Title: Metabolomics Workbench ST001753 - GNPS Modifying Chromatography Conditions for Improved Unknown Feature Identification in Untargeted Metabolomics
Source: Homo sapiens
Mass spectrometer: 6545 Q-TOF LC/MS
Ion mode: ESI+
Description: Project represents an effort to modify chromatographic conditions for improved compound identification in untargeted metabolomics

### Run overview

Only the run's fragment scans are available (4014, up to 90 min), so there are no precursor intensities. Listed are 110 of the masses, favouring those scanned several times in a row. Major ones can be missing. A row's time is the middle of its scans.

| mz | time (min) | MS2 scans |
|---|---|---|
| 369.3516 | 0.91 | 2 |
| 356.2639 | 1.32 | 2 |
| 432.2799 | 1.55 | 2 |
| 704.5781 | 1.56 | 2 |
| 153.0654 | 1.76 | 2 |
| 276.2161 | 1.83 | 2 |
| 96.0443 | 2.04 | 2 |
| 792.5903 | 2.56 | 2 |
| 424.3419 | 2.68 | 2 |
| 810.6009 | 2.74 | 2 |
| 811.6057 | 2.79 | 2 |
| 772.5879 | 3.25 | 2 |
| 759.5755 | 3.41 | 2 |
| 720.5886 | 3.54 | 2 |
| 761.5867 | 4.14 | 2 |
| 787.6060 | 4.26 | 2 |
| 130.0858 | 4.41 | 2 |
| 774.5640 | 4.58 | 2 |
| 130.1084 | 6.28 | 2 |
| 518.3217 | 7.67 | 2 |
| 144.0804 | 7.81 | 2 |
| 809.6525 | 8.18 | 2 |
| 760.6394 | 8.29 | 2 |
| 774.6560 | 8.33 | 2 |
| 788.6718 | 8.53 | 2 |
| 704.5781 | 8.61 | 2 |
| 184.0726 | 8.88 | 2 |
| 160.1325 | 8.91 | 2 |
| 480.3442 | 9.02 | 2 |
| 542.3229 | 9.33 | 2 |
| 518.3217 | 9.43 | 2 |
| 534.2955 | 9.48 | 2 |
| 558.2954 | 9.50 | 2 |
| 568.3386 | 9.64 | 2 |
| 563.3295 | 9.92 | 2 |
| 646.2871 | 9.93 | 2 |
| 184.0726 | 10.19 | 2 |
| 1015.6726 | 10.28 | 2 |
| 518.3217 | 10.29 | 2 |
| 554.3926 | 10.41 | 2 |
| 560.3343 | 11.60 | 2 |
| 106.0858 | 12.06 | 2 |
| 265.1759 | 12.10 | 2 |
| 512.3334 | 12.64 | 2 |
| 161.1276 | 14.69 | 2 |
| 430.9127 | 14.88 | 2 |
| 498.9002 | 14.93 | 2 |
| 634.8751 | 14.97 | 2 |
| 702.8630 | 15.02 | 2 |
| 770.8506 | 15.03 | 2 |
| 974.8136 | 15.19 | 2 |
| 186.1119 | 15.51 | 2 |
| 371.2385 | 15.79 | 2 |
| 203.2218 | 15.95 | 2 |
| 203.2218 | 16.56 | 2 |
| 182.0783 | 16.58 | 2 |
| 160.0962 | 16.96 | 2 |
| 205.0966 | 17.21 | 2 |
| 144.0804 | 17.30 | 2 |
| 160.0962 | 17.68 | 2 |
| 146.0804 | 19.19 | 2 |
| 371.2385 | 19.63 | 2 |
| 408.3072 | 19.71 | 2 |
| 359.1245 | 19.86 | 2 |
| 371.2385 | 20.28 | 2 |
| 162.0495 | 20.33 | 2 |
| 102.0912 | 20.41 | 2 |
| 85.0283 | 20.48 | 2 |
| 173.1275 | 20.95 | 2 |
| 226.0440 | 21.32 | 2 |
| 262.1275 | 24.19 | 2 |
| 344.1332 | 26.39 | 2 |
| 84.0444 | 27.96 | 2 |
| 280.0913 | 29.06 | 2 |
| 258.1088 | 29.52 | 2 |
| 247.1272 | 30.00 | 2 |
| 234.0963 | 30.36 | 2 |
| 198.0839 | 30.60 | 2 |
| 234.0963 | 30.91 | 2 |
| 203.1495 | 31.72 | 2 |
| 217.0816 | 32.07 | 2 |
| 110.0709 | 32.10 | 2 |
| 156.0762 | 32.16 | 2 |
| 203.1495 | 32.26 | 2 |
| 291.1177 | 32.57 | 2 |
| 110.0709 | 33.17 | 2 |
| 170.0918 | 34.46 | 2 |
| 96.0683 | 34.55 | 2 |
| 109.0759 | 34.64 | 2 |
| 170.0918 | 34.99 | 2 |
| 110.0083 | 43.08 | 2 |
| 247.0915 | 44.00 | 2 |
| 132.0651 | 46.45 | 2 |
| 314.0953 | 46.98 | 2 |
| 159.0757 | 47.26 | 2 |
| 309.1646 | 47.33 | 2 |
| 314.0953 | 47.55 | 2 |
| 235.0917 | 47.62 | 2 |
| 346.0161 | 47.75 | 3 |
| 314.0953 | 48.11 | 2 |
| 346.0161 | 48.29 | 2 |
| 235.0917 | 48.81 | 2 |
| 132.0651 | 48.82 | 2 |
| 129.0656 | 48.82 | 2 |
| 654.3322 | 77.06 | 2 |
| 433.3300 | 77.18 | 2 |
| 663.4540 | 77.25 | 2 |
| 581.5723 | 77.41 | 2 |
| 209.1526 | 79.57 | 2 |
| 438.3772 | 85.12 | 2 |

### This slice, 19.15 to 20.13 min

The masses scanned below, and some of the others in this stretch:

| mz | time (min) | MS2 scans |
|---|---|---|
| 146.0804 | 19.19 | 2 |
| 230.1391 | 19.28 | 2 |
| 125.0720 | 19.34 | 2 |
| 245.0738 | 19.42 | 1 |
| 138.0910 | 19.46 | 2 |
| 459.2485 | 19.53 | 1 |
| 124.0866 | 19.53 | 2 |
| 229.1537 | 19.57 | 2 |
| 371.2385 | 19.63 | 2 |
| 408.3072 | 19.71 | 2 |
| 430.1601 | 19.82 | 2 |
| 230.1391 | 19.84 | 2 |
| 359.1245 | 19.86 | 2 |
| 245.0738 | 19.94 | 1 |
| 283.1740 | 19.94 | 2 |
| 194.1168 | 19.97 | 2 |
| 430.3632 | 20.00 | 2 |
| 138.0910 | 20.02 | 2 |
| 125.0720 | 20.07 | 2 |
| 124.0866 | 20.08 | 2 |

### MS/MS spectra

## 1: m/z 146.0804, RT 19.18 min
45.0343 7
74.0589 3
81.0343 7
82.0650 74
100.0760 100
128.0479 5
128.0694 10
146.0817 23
[M+H]+ of C6H11NO3; best candidate, uncertain: CN1CC(O)CC1C(=O)O. Estimated probability 0.61. Class: Carboxylic acids and derivatives.
Peak formulas, by exact mass:
146.0817 C6H12NO3+ precursor
128.0694 C6H10NO2+ loss of H2O
100.0760 C5H10NO+ loss of CH2O2
82.0650 C5H8N+ loss of CH2O2 + H2O
81.0343 C5H5O+
45.0343 C2H5O+ loss of C4H7NO2
Candidates for C6H11NO3 [M+H]+, with the chance of each:
CN1CC(O)CC1C(=O)O 0.61
O=C(O)C1CCC(O)CN1 0.07
(4-hydroxy-1-methylpyrrolidin-2-yl) formate, CN1CC(O)CC1OC=O 0.04
none of these 0.28

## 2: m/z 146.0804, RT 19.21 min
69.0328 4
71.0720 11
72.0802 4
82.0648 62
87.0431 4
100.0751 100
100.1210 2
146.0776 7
Ion C6H12NO3+, likely [M+H]+ of C6H11NO3; structure open. Estimated probability 0.99. Class: Carboxylic acids and derivatives.
Peak formulas, by exact mass:
100.0751 C5H10NO+ loss of CH2O2
82.0648 C5H8N+ loss of CH2O2 + H2O
72.0802 C4H10N+ loss of C2H2O3
69.0328 C4H5O+ loss of C2H7NO2
Candidates for C6H11NO3 [M+H]+, with the chance of each:
CN1CC(O)CC1C(=O)O 0.30
O=C(O)C1CCC(O)CN1 0.09
none of these 0.61

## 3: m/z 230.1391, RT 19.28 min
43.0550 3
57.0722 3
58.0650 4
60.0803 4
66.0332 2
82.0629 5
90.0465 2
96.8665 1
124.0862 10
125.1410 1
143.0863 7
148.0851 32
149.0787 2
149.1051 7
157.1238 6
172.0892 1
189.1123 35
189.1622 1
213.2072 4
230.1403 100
Best ion formula, uncertain: C12H16N5+. This spectrum alone may not be enough to confirm it.

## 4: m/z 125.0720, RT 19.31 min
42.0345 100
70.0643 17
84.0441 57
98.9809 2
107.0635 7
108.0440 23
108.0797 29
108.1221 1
The ion is C6H9N2O+. Estimated probability 0.91.
Peak formulas, by exact mass:
108.0440 C6H6NO+ loss of NH3
84.0441 C4H6NO+ loss of C2H3N
70.0643 C4H8N+ loss of C2HNO
42.0345 C2H4N+ loss of C4H5NO

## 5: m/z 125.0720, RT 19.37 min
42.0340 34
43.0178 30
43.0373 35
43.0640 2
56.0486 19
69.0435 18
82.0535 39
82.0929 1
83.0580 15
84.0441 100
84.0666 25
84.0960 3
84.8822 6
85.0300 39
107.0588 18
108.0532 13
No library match. No confident formula. Fragments with one fitting formula: 84.0441 C4H6NO+, 56.0486 C3H6N+, 43.0178 C2H3O+, 42.0340 C2H4N+. Commonly read as 84.0441 (glutamate or glutamine fragment), though other structures fit.

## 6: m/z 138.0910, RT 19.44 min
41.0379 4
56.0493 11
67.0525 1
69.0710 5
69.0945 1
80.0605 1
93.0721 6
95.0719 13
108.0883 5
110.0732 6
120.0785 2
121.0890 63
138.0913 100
Ion C8H12NO+, likely [M+H]+ of C8H11NO; structure open. Estimated probability 0.71.
Peak formulas, by exact mass:
138.0913 C8H12NO+ precursor
121.0890 C8H11N+•
56.0493 C3H6N+ loss of C5H6O
41.0379 C3H5+ loss of C5H7NO
Candidates, with the chance of each:
2,4,6-Trimethylpyridine 1-oxide, Cc1cc(C)[n+]([O-])c(C)c1 as [M+H]+ 0.25
1-hydroxy-2,4,5-trimethylpyridin-1-ium, Cc1cc(C)[n+](O)cc1C as [M]+ 0.13
1-hydroxy-2,3,6-trimethylpyridin-1-ium, Cc1ccc(C)[n+](O)c1C as [M]+ 0.09
1-hydroxy-2,3,4-trimethylpyridin-1-ium, Cc1cc[n+](O)c(C)c1C as [M]+ 0.07
2,3,5-trimethyl-1-oxidopyridin-1-ium, Cc1cc(C)c(C)[n+]([O-])c1 as [M+H]+ 0.04
none of these 0.42

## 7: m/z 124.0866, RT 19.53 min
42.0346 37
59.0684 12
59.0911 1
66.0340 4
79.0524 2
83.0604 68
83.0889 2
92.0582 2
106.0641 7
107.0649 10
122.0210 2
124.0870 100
The ion is C6H10N3+. Estimated probability 1.00.
Peak formulas, by exact mass:
124.0870 C6H10N3+ precursor
83.0604 C4H7N2+ loss of C2H3N
66.0340 C4H4N+ loss of C2H6N2
42.0346 C2H4N+ loss of C4H6N2

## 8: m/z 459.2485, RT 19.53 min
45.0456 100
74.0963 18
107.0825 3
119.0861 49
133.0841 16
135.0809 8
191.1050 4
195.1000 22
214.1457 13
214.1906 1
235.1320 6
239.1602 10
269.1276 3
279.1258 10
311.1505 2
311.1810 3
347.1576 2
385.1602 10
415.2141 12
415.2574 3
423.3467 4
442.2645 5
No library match. No confident formula. Fragments with one fitting formula: 135.0809 C9H11O+, 119.0861 C9H11+, 74.0963 C4H12N+.

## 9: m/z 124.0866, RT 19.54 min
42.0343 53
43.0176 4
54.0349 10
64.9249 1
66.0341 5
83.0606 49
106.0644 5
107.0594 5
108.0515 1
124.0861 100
The ion is C6H10N3+. Estimated probability 1.00.
Peak formulas, by exact mass:
124.0861 C6H10N3+ precursor
107.0594 C6H7N2+ loss of NH3
83.0606 C4H7N2+ loss of C2H3N
66.0341 C4H4N+ loss of C2H6N2
42.0343 C2H4N+ loss of C4H6N2

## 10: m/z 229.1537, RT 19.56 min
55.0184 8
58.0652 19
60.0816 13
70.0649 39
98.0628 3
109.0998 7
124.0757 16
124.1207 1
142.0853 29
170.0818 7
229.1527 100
The ion is C11H21N2O3+. Estimated probability 0.99. Class: Carboxylic acids and derivatives.
Peak formulas, by exact mass:
229.1527 C11H21N2O3+ precursor
170.0818 C8H12NO3+ loss of C3H9N
142.0853 C7H12NO2+ loss of C4H9NO
124.0757 C7H10NO+ loss of C4H11NO2
70.0649 C4H8N+ loss of C7H13NO3
60.0816 C3H10N+ loss of C8H11NO3
58.0652 C3H8N+ loss of C8H13NO3
55.0184 C3H3O+ loss of C8H18N2O2

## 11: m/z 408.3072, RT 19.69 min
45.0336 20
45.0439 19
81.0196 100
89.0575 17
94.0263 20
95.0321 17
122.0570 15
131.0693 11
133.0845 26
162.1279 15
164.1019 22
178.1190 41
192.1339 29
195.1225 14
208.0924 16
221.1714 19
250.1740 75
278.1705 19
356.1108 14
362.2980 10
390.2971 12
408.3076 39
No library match. No confident formula. Neutral losses: H2O to 390.2971. Fragments with one fitting formula: 162.1279 C11H16N+, 45.0336 C2H5O+.

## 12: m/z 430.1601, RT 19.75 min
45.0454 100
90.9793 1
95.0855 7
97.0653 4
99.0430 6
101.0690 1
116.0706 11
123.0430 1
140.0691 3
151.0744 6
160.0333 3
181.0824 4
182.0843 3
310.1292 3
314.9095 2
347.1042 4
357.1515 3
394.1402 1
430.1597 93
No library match. No confident formula. Fragments with one fitting formula: 116.0706 C5H10NO2+, 95.0855 C7H11+.

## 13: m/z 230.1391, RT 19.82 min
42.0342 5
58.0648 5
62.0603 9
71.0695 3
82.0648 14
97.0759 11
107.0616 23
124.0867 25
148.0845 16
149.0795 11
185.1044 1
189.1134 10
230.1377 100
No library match. No confident formula. Fragments with one fitting formula: 97.0759 C5H9N2+, 82.0648 C5H8N+, 62.0603 C2H8NO+, 58.0648 C3H8N+, 42.0342 C2H4N+.

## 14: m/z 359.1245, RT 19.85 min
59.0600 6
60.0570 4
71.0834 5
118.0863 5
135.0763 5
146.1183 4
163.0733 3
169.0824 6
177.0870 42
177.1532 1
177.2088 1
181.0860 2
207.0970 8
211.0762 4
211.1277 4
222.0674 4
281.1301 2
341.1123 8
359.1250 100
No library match. No confident formula. Fragments with one fitting formula: 118.0863 C5H12NO2+, 59.0600 C2H7N2+.

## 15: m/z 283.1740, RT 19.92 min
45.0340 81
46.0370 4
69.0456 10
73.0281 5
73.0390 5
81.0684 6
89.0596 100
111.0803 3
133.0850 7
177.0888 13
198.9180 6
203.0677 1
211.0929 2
Hexaethylene glycol, OCCOCCOCCOCCOCCOCCO; C12H26O7, [M+H]+. No standard was run. Estimated probability 0.94. Class: Organooxygen compounds.
Peak formulas, by exact mass:
133.0850 C6H13O3+ loss of C6H14O4
89.0596 C4H9O2+ loss of C8H18O5
73.0281 C3H5O2+
45.0340 C2H5O+
Candidates for C12H26O7 [M+H]+, with the chance of each:
Hexaethylene glycol, OCCOCCOCCOCCOCCOCCO 0.94
none of these 0.06

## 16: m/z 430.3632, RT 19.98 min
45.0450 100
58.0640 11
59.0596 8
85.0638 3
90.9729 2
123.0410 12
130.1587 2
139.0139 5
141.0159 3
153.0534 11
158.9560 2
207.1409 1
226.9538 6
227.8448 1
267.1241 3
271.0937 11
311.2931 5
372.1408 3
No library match. Ranked ion formulas (unconfirmed): C23H48N3O4+ 0.36. Fragments with one fitting formula: 59.0596 C2H7N2+.

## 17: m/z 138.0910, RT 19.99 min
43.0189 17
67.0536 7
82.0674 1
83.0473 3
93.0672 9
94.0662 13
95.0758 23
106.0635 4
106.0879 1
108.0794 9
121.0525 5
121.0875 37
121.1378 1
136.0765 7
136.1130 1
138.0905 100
Best ion formula, uncertain: C8H12NO+. This spectrum alone may not be enough to confirm it.

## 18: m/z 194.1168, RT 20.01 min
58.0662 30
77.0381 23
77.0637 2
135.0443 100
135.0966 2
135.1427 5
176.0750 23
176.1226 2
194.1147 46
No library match. No confident formula. Neutral losses: C3H9N to 135.0443. Fragments with one fitting formula: 77.0381 C6H5+.

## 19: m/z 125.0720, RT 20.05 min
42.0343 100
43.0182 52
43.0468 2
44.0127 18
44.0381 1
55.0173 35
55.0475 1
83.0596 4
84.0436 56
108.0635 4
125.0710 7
The ion is C6H9N2O+. Estimated probability 0.91.
Peak formulas, by exact mass:
125.0710 C6H9N2O+ precursor
84.0436 C4H6NO+ loss of C2H3N
55.0173 C3H3O+ loss of C3H6N2
44.0127 CH2NO+ loss of C5H7N
43.0182 C2H3O+ loss of C4H6N2
42.0343 C2H4N+ loss of C4H5NO

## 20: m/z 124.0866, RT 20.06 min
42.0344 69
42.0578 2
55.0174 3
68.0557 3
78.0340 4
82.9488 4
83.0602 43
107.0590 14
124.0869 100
The ion is C6H10N3+. Estimated probability 0.98.
Peak formulas, by exact mass:
124.0869 C6H10N3+ precursor
83.0602 C4H7N2+ loss of C2H3N
78.0340 C5H4N+ loss of CH6N2
42.0344 C2H4N+ loss of C4H6N2

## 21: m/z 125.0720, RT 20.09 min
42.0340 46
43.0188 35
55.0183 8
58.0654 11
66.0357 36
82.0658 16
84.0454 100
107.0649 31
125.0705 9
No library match. No confident formula. Neutral losses: HNCO to 82.0658. Fragments with one fitting formula: 82.0658 C5H8N+, 58.0654 C3H8N+, 55.0183 C3H3O+, 42.0340 C2H4N+.

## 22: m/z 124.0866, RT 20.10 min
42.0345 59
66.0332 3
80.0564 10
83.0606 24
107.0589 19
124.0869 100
The ion is C6H10N3+. Estimated probability 1.00.
Peak formulas, by exact mass:
124.0869 C6H10N3+ precursor
83.0606 C4H7N2+ loss of C2H3N
66.0332 C4H4N+ loss of C2H6N2
42.0345 C2H4N+ loss of C4H6N2

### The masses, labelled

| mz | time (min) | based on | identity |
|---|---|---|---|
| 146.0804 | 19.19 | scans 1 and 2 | tentatively CN1CC(O)CC1C(=O)O, C6H11NO3 [M+H]+ |
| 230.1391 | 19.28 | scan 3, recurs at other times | tentatively C12H16N5+ (perhaps background, or a peak's tail) |
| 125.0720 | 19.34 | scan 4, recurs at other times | C6H9N2O+ (perhaps background, or a peak's tail) |
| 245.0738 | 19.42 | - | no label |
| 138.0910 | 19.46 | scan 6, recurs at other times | probably C8H11NO [M+H]+ (perhaps background, or a peak's tail) |
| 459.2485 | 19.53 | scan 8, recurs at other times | no label (perhaps background, or a peak's tail) |
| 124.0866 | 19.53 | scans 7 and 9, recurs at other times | C6H10N3+ (perhaps background, or a peak's tail) |
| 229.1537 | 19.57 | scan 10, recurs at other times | C11H21N2O3+ (perhaps background, or a peak's tail) |
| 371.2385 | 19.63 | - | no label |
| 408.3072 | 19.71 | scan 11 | no label |
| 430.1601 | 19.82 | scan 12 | no label |
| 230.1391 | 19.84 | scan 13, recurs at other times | no label (perhaps background, or a peak's tail) |
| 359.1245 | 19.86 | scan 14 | no label |
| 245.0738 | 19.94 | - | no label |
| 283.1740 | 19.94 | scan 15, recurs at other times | Hexaethylene glycol, C12H26O7 [M+H]+, usually a lab contaminant (perhaps background, or a peak's tail) |
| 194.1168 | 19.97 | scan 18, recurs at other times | no label (perhaps background, or a peak's tail) |
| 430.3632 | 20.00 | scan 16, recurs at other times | no label (perhaps background, or a peak's tail) |
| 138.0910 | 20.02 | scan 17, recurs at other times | tentatively C8H12NO+ (perhaps background, or a peak's tail) |
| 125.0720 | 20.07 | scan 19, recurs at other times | C6H9N2O+ (perhaps background, or a peak's tail) |
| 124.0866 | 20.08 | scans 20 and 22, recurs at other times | C6H10N3+ (perhaps background, or a peak's tail) |